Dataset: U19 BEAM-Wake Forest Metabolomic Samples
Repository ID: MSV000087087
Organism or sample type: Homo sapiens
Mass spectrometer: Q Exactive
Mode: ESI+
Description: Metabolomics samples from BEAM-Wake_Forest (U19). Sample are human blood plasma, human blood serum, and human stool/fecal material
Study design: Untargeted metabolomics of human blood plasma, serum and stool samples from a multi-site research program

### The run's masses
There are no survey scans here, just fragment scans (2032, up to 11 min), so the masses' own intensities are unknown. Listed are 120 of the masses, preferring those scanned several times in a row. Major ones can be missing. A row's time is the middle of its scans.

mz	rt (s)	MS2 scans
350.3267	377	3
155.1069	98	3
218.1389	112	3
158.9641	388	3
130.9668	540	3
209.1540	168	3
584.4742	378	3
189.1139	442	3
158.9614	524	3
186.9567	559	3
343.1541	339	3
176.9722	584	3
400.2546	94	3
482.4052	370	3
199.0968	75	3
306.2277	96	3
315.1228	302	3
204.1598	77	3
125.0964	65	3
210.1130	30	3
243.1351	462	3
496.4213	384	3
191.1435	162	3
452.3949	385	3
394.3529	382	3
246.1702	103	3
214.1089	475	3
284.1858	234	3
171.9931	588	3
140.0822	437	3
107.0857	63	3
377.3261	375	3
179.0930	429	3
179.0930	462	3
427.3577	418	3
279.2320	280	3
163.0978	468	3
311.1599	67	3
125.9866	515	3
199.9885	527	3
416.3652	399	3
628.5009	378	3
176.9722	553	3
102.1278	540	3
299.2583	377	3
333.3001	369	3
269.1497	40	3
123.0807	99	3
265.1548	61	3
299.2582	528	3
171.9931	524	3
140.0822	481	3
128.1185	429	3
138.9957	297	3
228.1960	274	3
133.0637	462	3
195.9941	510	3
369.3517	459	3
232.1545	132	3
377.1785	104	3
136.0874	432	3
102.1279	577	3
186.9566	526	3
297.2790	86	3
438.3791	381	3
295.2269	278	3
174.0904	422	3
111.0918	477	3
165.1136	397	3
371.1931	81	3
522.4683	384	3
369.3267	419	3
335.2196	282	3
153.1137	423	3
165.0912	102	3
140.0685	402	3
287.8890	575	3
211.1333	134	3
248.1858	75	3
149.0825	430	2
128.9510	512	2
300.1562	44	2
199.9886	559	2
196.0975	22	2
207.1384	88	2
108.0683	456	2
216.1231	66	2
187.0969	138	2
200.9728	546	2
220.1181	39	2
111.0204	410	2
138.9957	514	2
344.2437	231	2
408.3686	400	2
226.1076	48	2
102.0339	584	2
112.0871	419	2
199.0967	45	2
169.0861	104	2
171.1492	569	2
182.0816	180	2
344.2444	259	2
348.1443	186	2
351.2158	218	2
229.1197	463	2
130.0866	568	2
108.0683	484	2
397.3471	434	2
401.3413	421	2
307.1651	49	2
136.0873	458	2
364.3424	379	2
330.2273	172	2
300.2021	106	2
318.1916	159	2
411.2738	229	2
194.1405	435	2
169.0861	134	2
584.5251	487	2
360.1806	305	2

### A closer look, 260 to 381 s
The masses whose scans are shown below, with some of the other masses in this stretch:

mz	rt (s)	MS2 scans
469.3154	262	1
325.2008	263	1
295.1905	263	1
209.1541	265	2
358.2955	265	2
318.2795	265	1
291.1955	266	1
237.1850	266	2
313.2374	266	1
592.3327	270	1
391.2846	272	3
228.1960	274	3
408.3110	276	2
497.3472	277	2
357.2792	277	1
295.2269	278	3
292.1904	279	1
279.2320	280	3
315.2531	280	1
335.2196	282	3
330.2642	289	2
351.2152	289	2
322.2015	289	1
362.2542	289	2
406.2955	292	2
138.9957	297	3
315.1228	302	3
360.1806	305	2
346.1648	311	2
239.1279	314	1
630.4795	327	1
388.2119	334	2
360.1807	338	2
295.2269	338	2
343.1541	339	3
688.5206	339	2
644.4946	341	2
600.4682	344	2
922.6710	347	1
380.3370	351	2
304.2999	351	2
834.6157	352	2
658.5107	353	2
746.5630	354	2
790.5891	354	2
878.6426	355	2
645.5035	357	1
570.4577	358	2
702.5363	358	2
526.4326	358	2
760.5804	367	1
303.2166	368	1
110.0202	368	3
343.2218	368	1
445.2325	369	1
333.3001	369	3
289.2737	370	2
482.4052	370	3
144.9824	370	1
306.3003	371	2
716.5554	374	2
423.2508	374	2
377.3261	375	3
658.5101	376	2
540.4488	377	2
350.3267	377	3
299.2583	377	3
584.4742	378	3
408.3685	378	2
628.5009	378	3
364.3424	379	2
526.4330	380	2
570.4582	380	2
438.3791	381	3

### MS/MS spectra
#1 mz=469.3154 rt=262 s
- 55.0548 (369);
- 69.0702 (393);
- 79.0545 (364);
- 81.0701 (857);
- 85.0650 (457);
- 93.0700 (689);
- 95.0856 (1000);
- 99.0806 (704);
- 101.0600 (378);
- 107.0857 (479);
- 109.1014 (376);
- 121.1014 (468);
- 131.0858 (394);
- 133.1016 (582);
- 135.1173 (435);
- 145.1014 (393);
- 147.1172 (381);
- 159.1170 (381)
Ion formula probably C26H45O7+. Another ion of the same compound would help confirm this. (p = 0.83).
Annotated peaks:
  159.1170 = C12H15+
  147.1172 = C11H15+
  145.1014 = C11H13+
  135.1173 = C10H15+
  133.1016 = C10H13+
  131.0858 = C10H11+
  121.1014 = C9H13+
  109.1014 = C8H13+
  107.0857 = C8H11+
  101.0600 = C5H9O2+
  99.0806 = C6H11O+
  95.0856 = C7H11+
  93.0700 = C7H9+
  85.0650 = C5H9O+
  81.0701 = C6H9+
  79.0545 = C6H7+
  69.0702 = C5H9+
  55.0548 = C4H7+

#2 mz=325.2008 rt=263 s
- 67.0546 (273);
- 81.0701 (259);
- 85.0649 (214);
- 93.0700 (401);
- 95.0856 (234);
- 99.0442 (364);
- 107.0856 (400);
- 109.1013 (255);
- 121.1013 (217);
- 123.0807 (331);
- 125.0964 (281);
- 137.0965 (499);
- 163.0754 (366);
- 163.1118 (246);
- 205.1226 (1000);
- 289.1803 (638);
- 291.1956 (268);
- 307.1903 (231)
Ion formula C18H29O5+; adduct and structure open. (p = 0.94).
Annotated peaks:
  307.1903 = C18H27O4+
  289.1803 = C18H25O3+
  205.1226 = C13H17O2+
  163.1118 = C11H15O+
  163.0754 = C10H11O2+
  137.0965 = C9H13O+
  125.0964 = C8H13O+
  123.0807 = C8H11O+
  121.1013 = C9H13+
  109.1013 = C8H13+
  107.0856 = C8H11+
  99.0442 = C5H7O2+
  95.0856 = C7H11+
  93.0700 = C7H9+
  85.0649 = C5H9O+
  81.0701 = C6H9+
  67.0546 = C5H7+

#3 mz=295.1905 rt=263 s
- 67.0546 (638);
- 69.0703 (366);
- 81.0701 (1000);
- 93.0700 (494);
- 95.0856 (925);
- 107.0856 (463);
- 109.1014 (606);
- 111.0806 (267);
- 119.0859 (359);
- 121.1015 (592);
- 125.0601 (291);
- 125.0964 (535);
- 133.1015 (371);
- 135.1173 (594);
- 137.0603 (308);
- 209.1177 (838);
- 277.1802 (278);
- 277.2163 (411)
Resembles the [M+H-H2O]+ spectrum of FA 18:3;O2 (m/z 293.2111); the precursor differs by +O -CH2. 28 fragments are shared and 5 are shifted. That gives C17H27O4+. Treat the relationship as a lead only.
Annotated peaks:
  277.1802 = C17H25O3+
  137.0603 = C8H9O2+
  135.1173 = C10H15+
  133.1015 = C10H13+
  125.0964 = C8H13O+
  125.0601 = C7H9O2+
  121.1015 = C9H13+
  119.0859 = C9H11+
  111.0806 = C7H11O+
  109.1014 = C8H13+
  107.0856 = C8H11+
  95.0856 = C7H11+
  93.0700 = C7H9+
  81.0701 = C6H9+
  69.0703 = C5H9+
  67.0546 = C5H7+

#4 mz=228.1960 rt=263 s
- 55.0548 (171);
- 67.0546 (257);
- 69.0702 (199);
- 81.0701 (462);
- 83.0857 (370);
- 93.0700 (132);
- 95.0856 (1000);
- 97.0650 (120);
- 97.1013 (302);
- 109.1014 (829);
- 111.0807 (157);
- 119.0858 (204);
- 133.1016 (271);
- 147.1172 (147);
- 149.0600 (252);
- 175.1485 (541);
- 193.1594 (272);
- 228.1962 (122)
Ion formula C13H26NO2+; adduct and structure open. (p = 1.00).
Annotated peaks:
  228.1962 = C13H26NO2+ precursor
  193.1594 = C13H21O+
  175.1485 = C13H19+
  147.1172 = C11H15+
  133.1016 = C10H13+
  119.0858 = C9H11+
  111.0807 = C7H11O+
  109.1014 = C8H13+
  97.1013 = C7H13+
  97.0650 = C6H9O+
  95.0856 = C7H11+
  93.0700 = C7H9+
  83.0857 = C6H11+
  81.0701 = C6H9+
  69.0702 = C5H9+
  67.0546 = C5H7+
  55.0548 = C4H7+

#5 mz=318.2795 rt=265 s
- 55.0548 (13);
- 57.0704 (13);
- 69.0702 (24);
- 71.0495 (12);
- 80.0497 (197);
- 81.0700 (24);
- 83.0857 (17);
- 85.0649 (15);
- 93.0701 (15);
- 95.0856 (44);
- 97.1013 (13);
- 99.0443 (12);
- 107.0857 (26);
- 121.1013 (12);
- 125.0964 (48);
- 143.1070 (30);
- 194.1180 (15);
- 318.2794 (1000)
Ion formula C21H36NO+; adduct and structure open. (p = 0.97).
Chance of each structure for C21H36NO [M]+:
  16-pyridin-1-ium-1-ylhexadecanal, O=CCCCCCCCCCCCCCCC[n+]1ccccc1, p=6%
  CC(=O)CCCCCCCCCCCCCC[n+]1ccccc1 (in silico), p=5%
  not listed, p=89%
Annotated peaks:
  318.2794 = C21H36NO+ precursor
  125.0964 = C8H13O+
  121.1013 = C9H13+
  107.0857 = C8H11+
  97.1013 = C7H13+
  95.0856 = C7H11+
  93.0701 = C7H9+
  85.0649 = C5H9O+
  83.0857 = C6H11+
  81.0700 = C6H9+
  80.0497 = C5H6N+
  71.0495 = C4H7O+
  69.0702 = C5H9+
  57.0704 = C4H9+
  55.0548 = C4H7+

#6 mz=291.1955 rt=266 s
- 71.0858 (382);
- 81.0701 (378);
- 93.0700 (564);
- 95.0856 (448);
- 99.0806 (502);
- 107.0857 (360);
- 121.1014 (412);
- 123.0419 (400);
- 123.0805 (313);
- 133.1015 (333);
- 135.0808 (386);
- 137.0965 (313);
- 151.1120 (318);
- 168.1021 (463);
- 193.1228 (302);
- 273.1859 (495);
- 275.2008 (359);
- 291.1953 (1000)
Ion formula C18H27O3+; adduct and structure open. (p = 1.00).
Annotated peaks:
  291.1953 = C18H27O3+ precursor
  273.1859 = C18H25O2+
  193.1228 = C12H17O2+
  151.1120 = C10H15O+
  137.0965 = C9H13O+
  135.0808 = C9H11O+
  133.1015 = C10H13+
  123.0805 = C8H11O+
  121.1014 = C9H13+
  107.0857 = C8H11+
  99.0806 = C6H11O+
  95.0856 = C7H11+
  93.0700 = C7H9+
  81.0701 = C6H9+
  71.0858 = C5H11+

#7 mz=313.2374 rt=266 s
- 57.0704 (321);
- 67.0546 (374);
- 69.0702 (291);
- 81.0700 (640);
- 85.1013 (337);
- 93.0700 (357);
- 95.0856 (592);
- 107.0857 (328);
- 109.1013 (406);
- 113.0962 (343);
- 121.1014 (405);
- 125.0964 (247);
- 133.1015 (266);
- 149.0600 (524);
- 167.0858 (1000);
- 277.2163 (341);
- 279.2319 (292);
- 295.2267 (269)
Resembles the [M+H]+ spectrum of FA 18:3;O (m/z 295.2268); the precursor differs by +H2O. 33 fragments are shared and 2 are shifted. That gives C18H33O4+. The link is tentative.
Annotated peaks:
  295.2267 = C18H31O3+
  277.2163 = C18H29O2+
  133.1015 = C10H13+
  125.0964 = C8H13O+
  121.1014 = C9H13+
  113.0962 = C7H13O+
  109.1013 = C8H13+
  107.0857 = C8H11+
  95.0856 = C7H11+
  93.0700 = C7H9+
  85.1013 = C6H13+
  81.0700 = C6H9+
  69.0702 = C5H9+
  67.0546 = C5H7+
  57.0704 = C4H9+

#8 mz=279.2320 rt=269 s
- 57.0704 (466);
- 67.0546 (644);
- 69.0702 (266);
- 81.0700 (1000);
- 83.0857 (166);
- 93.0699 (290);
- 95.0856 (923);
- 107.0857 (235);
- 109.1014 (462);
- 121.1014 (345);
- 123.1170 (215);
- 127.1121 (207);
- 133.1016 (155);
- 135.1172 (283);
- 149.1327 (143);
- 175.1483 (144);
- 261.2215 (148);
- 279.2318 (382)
Ion formula C18H31O2+; adduct and structure open. (p = 1.00). Class: Fatty Acyls.
Annotated peaks:
  279.2318 = C18H31O2+ precursor
  261.2215 = C18H29O+
  175.1483 = C13H19+
  149.1327 = C11H17+
  135.1172 = C10H15+
  133.1016 = C10H13+
  127.1121 = C8H15O+
  123.1170 = C9H15+
  121.1014 = C9H13+
  109.1014 = C8H13+
  107.0857 = C8H11+
  95.0856 = C7H11+
  93.0699 = C7H9+
  83.0857 = C6H11+
  81.0700 = C6H9+
  69.0702 = C5H9+
  67.0546 = C5H7+
  57.0704 = C4H9+

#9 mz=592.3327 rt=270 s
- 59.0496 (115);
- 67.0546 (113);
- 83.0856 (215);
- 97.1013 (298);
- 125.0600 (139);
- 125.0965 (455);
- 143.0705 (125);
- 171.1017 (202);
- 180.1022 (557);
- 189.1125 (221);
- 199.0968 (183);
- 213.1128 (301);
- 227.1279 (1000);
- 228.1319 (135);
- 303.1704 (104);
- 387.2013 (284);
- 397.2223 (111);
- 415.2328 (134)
Ion formula C28H50NO12+; adduct and structure open. (p = 0.99).
Annotated peaks:
  415.2328 = C21H35O8+
  397.2223 = C21H33O7+
  387.2013 = C19H31O8+
  227.1279 = C12H19O4+
  213.1128 = C11H17O4+
  199.0968 = C10H15O4+
  189.1125 = C9H17O4+
  180.1022 = C10H14NO2+
  171.1017 = C9H15O3+
  143.0705 = C7H11O3+
  125.0965 = C8H13O+
  125.0600 = C7H9O2+
  97.1013 = C7H13+
  83.0856 = C6H11+
  67.0546 = C5H7+
  59.0496 = C3H7O+

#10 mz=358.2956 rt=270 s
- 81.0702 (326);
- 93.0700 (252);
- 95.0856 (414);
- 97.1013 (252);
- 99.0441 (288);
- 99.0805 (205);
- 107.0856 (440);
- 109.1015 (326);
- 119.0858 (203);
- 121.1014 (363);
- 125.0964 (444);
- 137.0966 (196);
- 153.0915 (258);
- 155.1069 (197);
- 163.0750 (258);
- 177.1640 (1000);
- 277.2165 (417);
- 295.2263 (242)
Ion formula probably C20H40NO4+. (p = 0.78).
Annotated peaks:
  295.2263 = C18H31O3+
  277.2165 = C18H29O2+
  177.1640 = C13H21+
  163.0750 = C10H11O2+
  155.1069 = C9H15O2+
  153.0915 = C9H13O2+
  137.0966 = C9H13O+
  125.0964 = C8H13O+
  121.1014 = C9H13+
  119.0858 = C9H11+
  109.1015 = C8H13+
  107.0856 = C8H11+
  99.0805 = C6H11O+
  99.0441 = C5H7O2+
  97.1013 = C7H13+
  95.0856 = C7H11+
  93.0700 = C7H9+
  81.0702 = C6H9+

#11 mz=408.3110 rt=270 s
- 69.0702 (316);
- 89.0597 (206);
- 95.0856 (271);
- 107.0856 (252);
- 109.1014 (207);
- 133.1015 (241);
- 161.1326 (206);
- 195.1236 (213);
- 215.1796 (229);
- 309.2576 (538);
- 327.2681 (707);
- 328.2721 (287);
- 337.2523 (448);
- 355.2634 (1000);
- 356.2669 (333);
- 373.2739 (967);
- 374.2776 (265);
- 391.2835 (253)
Ion formula C24H42NO4+; adduct and structure open. (p = 1.00).
Annotated peaks:
  373.2739 = C24H37O3+
  355.2634 = C24H35O2+
  337.2523 = C24H33O+
  327.2681 = C23H35O+
  309.2576 = C23H33+
  215.1796 = C16H23+
  161.1326 = C12H17+
  133.1015 = C10H13+
  109.1014 = C8H13+
  107.0856 = C8H11+
  95.0856 = C7H11+
  69.0702 = C5H9+

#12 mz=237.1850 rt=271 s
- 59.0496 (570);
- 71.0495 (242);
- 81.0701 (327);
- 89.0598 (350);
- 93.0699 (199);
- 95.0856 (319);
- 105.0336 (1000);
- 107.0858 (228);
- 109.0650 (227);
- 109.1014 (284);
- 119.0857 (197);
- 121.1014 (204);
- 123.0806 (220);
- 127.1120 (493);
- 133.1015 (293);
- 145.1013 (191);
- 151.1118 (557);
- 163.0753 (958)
Ion C15H25O2+, likely [M+H]+ of C15H24O2; structure open. (p = 0.93).
Annotated peaks:
  151.1118 = C10H15O+
  133.1015 = C10H13+
  127.1120 = C8H15O+
  123.0806 = C8H11O+
  121.1014 = C9H13+
  119.0857 = C9H11+
  109.1014 = C8H13+
  109.0650 = C7H9O+
  107.0858 = C8H11+
  105.0336 = C7H5O+
  95.0856 = C7H11+
  93.0699 = C7H9+
  81.0701 = C6H9+
  71.0495 = C4H7O+
  59.0496 = C3H7O+

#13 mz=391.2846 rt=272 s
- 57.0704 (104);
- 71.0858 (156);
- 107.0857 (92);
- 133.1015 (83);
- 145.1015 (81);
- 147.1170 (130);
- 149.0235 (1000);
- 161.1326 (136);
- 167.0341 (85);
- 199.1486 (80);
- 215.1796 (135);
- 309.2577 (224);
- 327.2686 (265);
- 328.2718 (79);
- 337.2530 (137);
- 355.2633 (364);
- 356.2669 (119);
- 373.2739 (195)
Ion formula C24H39O4+; adduct and structure open. (p = 1.00).
Annotated peaks:
  373.2739 = C24H37O3+
  355.2633 = C24H35O2+
  337.2530 = C24H33O+
  327.2686 = C23H35O+
  309.2577 = C23H33+
  215.1796 = C16H23+
  199.1486 = C15H19+
  167.0341 = C8H7O4+
  161.1326 = C12H17+
  149.0235 = C8H5O3+
  147.1170 = C11H15+
  145.1015 = C11H13+
  133.1015 = C10H13+
  107.0857 = C8H11+
  71.0858 = C5H11+
  57.0704 = C4H9+

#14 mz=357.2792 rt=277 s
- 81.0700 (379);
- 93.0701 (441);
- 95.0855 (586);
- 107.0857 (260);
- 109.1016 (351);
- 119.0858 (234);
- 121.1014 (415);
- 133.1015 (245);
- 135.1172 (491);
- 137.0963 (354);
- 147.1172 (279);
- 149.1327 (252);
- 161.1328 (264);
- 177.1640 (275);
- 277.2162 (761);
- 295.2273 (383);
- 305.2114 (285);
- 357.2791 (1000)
Ion formula C24H37O2+; adduct and structure open. (p = 0.99).
Annotated peaks:
  357.2791 = C24H37O2+ precursor
  277.2162 = C18H29O2+
  177.1640 = C13H21+
  161.1328 = C12H17+
  149.1327 = C11H17+
  147.1172 = C11H15+
  137.0963 = C9H13O+
  135.1172 = C10H15+
  133.1015 = C10H13+
  121.1014 = C9H13+
  119.0858 = C9H11+
  109.1016 = C8H13+
  107.0857 = C8H11+
  95.0855 = C7H11+
  93.0701 = C7H9+
  81.0700 = C6H9+

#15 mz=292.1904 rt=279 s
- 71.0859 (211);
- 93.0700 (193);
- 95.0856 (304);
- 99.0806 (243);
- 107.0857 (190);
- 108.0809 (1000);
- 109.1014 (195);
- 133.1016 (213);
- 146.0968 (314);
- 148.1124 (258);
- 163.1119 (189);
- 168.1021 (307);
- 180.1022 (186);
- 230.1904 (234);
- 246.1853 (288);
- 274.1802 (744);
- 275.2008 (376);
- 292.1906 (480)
Ion C17H26NO3+, likely [M+H]+ of C17H25NO3; structure open. (p = 0.79).
Annotated peaks:
  292.1906 = C17H26NO3+ precursor
  274.1802 = C17H24NO2+
  246.1853 = C16H24NO+
  230.1904 = C16H24N+
  180.1022 = C10H14NO2+
  168.1021 = C9H14NO2+
  163.1119 = C11H15O+
  148.1124 = C10H14N+
  146.0968 = C10H12N+
  133.1016 = C10H13+
  109.1014 = C8H13+
  108.0809 = C7H10N+
  107.0857 = C8H11+
  99.0806 = C6H11O+
  95.0856 = C7H11+
  93.0700 = C7H9+
  71.0859 = C5H11+

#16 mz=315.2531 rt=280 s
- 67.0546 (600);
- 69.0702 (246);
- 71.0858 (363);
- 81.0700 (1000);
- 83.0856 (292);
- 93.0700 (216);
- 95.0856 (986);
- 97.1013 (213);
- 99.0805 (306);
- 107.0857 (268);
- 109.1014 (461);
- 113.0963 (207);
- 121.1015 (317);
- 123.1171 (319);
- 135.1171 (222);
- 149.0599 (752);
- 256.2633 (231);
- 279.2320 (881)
A weak lead: FA 18:1;O2, C18H34O4, [M+H]+. (p = 0.52).
Annotated peaks:
  279.2320 = C18H31O2+
  135.1171 = C10H15+
  123.1171 = C9H15+
  121.1015 = C9H13+
  113.0963 = C7H13O+
  109.1014 = C8H13+
  107.0857 = C8H11+
  99.0805 = C6H11O+
  97.1013 = C7H13+
  95.0856 = C7H11+
  93.0700 = C7H9+
  83.0856 = C6H11+
  81.0700 = C6H9+
  71.0858 = C5H11+
  69.0702 = C5H9+
  67.0546 = C5H7+

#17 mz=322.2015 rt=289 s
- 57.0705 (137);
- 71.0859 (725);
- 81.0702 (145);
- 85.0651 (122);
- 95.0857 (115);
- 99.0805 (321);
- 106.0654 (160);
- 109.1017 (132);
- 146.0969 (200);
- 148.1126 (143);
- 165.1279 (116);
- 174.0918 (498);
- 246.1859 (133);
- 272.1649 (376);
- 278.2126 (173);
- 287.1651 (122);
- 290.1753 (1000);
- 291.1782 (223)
Ion C18H28NO4+, likely [M+H]+ of C18H27NO4; structure open. (p = 0.79).
Annotated peaks:
  290.1753 = C17H24NO3+
  287.1651 = C18H23O3+
  278.2126 = C17H28NO2+
  272.1649 = C17H22NO2+
  246.1859 = C16H24NO+
  174.0918 = C11H12NO+
  165.1279 = C11H17O+
  148.1126 = C10H14N+
  146.0969 = C10H12N+
  109.1017 = C8H13+
  106.0654 = C7H8N+
  99.0805 = C6H11O+
  95.0857 = C7H11+
  85.0651 = C5H9O+
  81.0702 = C6H9+
  71.0859 = C5H11+
  57.0705 = C4H9+

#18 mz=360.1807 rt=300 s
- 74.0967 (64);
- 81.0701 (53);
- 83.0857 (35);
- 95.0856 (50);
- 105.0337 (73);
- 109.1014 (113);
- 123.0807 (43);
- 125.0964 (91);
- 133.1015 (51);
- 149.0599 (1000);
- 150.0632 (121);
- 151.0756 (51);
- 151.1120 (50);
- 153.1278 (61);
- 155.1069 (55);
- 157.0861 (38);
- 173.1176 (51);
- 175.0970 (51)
Ion formula probably C20H26NO5+. (p = 0.68).
Annotated peaks:
  175.0970 = C8H15O4+
  173.1176 = C9H17O3+
  155.1069 = C9H15O2+
  153.1278 = C10H17O+
  151.1120 = C10H15O+
  151.0756 = C9H11O2+
  149.0599 = C9H9O2+
  133.1015 = C10H13+
  125.0964 = C8H13O+
  123.0807 = C8H11O+
  109.1014 = C8H13+
  105.0337 = C7H5O+
  95.0856 = C7H11+
  81.0701 = C6H9+

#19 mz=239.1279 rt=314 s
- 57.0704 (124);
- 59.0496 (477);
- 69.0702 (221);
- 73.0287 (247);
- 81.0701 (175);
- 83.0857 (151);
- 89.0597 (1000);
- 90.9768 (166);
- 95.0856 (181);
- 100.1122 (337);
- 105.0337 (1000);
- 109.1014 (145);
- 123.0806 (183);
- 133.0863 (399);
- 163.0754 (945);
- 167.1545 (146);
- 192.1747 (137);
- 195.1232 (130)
Ion C13H19O4+, likely [M+H]+ of C13H18O4; structure open. (p = 0.89).
Annotated peaks:
  163.0754 = C10H11O2+
  133.0863 = C6H13O3+
  123.0806 = C8H11O+
  109.1014 = C8H13+
  105.0337 = C7H5O+
  95.0856 = C7H11+
  89.0597 = C4H9O2+
  83.0857 = C6H11+
  81.0701 = C6H9+
  73.0287 = C3H5O2+
  69.0702 = C5H9+
  59.0496 = C3H7O+
  57.0704 = C4H9+

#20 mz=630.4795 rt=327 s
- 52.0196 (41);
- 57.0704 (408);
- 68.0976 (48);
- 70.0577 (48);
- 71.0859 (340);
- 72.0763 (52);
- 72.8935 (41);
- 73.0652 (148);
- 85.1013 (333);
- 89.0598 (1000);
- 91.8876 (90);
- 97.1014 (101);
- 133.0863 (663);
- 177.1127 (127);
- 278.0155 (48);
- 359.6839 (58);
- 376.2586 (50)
[M+NH4]+ of C31H64O11; a weak lead is CCCCCCCCCCCOCCOCCOCCOCCOCCOCCOCCOCCOCCOCCO or something close to it. (p = 0.59).
Annotated peaks:
  177.1127 = C8H17O4+
  133.0863 = C6H13O3+
  97.1014 = C7H13+
  89.0598 = C4H9O2+
  85.1013 = C6H13+
  73.0652 = C4H9O+
  71.0859 = C5H11+
  57.0704 = C4H9+

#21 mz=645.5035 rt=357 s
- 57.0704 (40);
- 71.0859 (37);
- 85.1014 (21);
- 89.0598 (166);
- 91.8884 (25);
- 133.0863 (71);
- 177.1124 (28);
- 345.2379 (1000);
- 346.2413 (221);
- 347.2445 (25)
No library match. Formula candidates: C35H69N2O8+ 0.14. By mass alone: 133.0863 C6H13O3+, 89.0598 C4H9O2+.

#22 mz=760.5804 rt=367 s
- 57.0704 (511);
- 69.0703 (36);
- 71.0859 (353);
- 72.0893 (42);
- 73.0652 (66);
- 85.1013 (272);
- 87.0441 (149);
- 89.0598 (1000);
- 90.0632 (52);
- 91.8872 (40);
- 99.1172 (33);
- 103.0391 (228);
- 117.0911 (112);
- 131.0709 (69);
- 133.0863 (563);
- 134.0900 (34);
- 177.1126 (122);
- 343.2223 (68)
[M+NH4]+ of C38H78O13; a weak lead is CCCCCCCCCCCCCCOCCOCCOCCOCCOCCOCCOCCOCCOCCOCCOCCOCCO or something close to it. (p = 0.55).
Annotated peaks:
  177.1126 = C8H17O4+
  133.0863 = C6H13O3+
  131.0709 = C6H11O3+
  117.0911 = C6H13O2+
  103.0391 = C4H7O3+
  89.0598 = C4H9O2+
  87.0441 = C4H7O2+
  85.1013 = C6H13+
  73.0652 = C4H9O+
  71.0859 = C5H11+
  57.0704 = C4H9+

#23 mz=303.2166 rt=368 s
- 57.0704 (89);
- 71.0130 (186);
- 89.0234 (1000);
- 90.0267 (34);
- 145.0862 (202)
[M+H]+ of C16H30O5; best candidate, uncertain: dibutyl 2-butoxybutanedioate, CCCCOC(=O)CC(OCCCC)C(=O)OCCCC. (p = 0.60).
Chance of each structure for C16H30O5 [M+H]+:
  dibutyl 2-butoxybutanedioate, CCCCOC(=O)CC(OCCCC)C(=O)OCCCC, p=60%
  bis(2-methylpropyl) 2-(2-methylpropoxy)butanedioate, CC(C)COC(=O)CC(OCC(C)C)C(=O)OCC(C)C, p=9%
  not listed, p=31%
Annotated peaks:
  145.0862 = C7H13O3+
  89.0234 = C3H5O3+
  71.0130 = C3H3O2+
  57.0704 = C4H9+

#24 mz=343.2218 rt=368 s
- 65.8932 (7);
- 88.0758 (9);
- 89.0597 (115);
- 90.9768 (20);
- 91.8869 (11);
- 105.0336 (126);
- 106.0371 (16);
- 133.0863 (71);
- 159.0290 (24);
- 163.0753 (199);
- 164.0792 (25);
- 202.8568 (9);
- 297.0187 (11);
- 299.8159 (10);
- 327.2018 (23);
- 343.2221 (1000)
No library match. Formula candidates: C17H31N2O5+ 0.27. By mass alone: 159.0290 C6H7O5+, 133.0863 C6H13O3+, 89.0597 C4H9O2+.

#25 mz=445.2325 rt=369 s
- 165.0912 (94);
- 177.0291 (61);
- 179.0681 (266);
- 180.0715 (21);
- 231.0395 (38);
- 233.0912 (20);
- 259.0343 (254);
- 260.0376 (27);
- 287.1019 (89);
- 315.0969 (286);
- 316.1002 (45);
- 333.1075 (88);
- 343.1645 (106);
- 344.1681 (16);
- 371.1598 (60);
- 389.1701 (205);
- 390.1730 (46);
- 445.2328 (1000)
[M+Na]+ of C20H39O7P; best candidate, uncertain: dibutyl 2-dibutoxyphosphorylbutanedioate, CCCCOC(=O)CC(C(=O)OCCCC)P(=O)(OCCCC)OCCCC. (p = 0.53). Class: Organic phosphonic acids and derivatives.
Chance of each structure for C20H39O7P [M+Na]+:
  dibutyl 2-dibutoxyphosphorylbutanedioate, CCCCOC(=O)CC(C(=O)OCCCC)P(=O)(OCCCC)OCCCC, p=53%
  CC(C)COC(=O)CC(C(=O)OCC(C)C)P(=O)(OCC(C)C)OCC(C)C (in silico), p=6%
  not listed, p=41%
Annotated peaks:
  445.2328 = C20H39NaO7P+ precursor
  389.1701 = C16H31NaO7P+
  371.1598 = C16H29NaO6P+
  343.1645 = C15H29NaO5P+
  333.1075 = C12H23NaO7P+
  315.0969 = C12H21NaO6P+
  287.1019 = C11H21NaO5P+
  259.0343 = C8H13NaO6P+
  233.0912 = C8H19NaO4P+
  231.0395 = C7H13NaO5P+
  179.0681 = C8H12NaO3+
  177.0291 = C4H11NaO4P+
  165.0912 = C10H13O2+

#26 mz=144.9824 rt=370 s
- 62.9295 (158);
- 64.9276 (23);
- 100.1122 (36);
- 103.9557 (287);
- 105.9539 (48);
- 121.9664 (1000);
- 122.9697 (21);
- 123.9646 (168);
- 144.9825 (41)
Reads as inorganic or metal-containing ion. (p = 0.80)

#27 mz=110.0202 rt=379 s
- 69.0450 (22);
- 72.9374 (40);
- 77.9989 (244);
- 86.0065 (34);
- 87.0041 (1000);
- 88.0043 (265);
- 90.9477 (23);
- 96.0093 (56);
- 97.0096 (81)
Reads as inorganic or metal-containing ion. This scan alone may not settle the call. (p = 0.89)

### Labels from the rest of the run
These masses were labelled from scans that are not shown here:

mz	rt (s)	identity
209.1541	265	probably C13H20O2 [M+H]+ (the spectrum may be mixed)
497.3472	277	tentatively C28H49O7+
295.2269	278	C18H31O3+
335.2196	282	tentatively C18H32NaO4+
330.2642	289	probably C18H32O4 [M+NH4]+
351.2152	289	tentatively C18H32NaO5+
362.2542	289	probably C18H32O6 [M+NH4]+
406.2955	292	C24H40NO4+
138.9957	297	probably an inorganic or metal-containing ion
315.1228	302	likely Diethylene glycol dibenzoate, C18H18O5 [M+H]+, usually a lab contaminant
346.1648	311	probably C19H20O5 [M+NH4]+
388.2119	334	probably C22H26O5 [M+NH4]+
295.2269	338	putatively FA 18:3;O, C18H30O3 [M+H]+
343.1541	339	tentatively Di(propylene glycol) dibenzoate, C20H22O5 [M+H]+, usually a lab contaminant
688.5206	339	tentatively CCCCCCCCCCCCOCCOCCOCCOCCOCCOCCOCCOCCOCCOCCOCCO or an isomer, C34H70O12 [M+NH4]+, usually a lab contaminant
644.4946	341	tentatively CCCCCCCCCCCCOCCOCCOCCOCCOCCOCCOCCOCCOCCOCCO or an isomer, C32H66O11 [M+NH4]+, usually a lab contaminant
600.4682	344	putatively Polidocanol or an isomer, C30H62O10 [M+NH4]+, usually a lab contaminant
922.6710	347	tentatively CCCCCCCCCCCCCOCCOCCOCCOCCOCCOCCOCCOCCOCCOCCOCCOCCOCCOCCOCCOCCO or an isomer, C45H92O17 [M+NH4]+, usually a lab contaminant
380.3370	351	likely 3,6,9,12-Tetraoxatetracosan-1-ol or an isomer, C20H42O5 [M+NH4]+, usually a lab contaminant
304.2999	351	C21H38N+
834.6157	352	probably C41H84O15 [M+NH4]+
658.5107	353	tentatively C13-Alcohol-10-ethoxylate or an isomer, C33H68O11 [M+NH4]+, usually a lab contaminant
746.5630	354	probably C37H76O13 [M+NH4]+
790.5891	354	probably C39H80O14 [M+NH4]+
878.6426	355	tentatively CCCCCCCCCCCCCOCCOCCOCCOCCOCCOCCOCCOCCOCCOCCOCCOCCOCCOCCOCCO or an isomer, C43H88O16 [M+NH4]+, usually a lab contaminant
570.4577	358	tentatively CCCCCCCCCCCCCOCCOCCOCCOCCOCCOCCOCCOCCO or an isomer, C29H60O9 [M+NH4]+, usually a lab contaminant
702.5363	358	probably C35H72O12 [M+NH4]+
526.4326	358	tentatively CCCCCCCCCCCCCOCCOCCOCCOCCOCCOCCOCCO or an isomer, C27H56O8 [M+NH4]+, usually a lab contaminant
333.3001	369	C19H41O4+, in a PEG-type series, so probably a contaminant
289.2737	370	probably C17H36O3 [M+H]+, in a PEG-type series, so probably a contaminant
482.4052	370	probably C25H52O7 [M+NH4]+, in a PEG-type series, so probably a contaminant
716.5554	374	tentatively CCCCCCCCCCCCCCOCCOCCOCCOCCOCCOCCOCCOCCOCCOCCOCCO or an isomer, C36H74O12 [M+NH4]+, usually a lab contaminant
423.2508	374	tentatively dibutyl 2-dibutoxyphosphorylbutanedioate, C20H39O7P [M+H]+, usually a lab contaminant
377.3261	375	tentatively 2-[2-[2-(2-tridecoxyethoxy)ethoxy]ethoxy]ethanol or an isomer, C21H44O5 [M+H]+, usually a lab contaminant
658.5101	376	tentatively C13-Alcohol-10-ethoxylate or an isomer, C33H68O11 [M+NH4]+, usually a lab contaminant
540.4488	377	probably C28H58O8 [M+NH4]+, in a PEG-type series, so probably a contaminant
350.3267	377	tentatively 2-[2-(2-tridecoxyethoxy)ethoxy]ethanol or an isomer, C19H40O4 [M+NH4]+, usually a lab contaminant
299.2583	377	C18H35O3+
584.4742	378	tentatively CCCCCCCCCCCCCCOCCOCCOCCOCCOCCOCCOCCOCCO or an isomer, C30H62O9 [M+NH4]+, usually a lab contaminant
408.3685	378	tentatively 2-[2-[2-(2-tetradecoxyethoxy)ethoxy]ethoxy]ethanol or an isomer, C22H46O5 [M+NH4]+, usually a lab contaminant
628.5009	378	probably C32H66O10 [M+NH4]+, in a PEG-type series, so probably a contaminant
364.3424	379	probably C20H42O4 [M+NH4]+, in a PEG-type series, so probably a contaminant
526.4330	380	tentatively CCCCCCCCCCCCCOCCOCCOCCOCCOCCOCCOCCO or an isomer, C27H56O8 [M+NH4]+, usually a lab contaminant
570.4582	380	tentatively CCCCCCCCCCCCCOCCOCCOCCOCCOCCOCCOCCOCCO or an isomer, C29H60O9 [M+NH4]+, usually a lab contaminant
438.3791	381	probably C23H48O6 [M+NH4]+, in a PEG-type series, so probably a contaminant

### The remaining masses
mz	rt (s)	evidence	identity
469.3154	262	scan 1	tentatively C26H45O7+
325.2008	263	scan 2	C18H29O5+
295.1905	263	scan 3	C17H27O4+
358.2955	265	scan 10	tentatively C20H40NO4+
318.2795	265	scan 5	C21H36NO+
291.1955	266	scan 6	C18H27O3+
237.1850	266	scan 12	probably C15H24O2 [M+H]+
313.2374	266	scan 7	C18H33O4+
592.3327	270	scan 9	C28H50NO12+
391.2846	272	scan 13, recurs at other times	C24H39O4+ (perhaps background, or a peak's tail)
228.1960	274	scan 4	C13H26NO2+
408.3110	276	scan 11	C24H42NO4+
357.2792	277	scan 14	C24H37O2+
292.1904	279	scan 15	probably C17H25NO3 [M+H]+
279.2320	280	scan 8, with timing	probably [M+H-2H2O]+ of the molecule that gives 315.2531 (tentatively FA 18:1;O2)
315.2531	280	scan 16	tentatively FA 18:1;O2, C18H34O4 [M+H]+
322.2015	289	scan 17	probably C18H27NO4 [M+H]+
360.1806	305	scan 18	tentatively C20H26NO5+
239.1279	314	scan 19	probably C13H18O4 [M+H]+
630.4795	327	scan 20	tentatively CCCCCCCCCCCOCCOCCOCCOCCOCCOCCOCCOCCOCCOCCO or an isomer, C31H64O11 [M+NH4]+, usually a lab contaminant
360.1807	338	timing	probably [M+NH4]+ of the molecule that gives 343.1541 (tentatively Di(propylene glycol) dibenzoate), usually a lab contaminant
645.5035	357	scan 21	not assigned
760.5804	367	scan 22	tentatively CCCCCCCCCCCCCCOCCOCCOCCOCCOCCOCCOCCOCCOCCOCCOCCOCCO or an isomer, C38H78O13 [M+NH4]+, usually a lab contaminant
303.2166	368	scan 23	tentatively dibutyl 2-butoxybutanedioate, C16H30O5 [M+H]+, usually a lab contaminant
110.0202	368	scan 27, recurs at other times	probably an inorganic or metal-containing ion (perhaps background, or a peak's tail)
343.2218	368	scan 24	not assigned
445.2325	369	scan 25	tentatively dibutyl 2-dibutoxyphosphorylbutanedioate, C20H39O7P [M+Na]+, usually a lab contaminant
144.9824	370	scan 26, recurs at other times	probably an inorganic or metal-containing ion (perhaps background, or a peak's tail)
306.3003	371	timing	probably [M+NH4]+ of the molecule that gives 289.2737 (C17H36O3), in a PEG-type series, so probably a contaminant

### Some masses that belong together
- At 280 s, 2 masses probably come from one molecule, tentatively FA 18:1;O2 (C18H34O4): 315.2531 [M+H]+ and 279.2320 [M+H-2H2O]+.
- At 339 s, 2 masses probably come from one molecule, tentatively Di(propylene glycol) dibenzoate (C20H22O5), usually a lab contaminant: 343.1541 [M+H]+ and 360.1807 [M+NH4]+.
- At 370 s, 2 masses probably come from one molecule, C17H36O3, in a PEG-type series, so probably a contaminant: 289.2737 [M+H]+ and 306.3003 [M+NH4]+.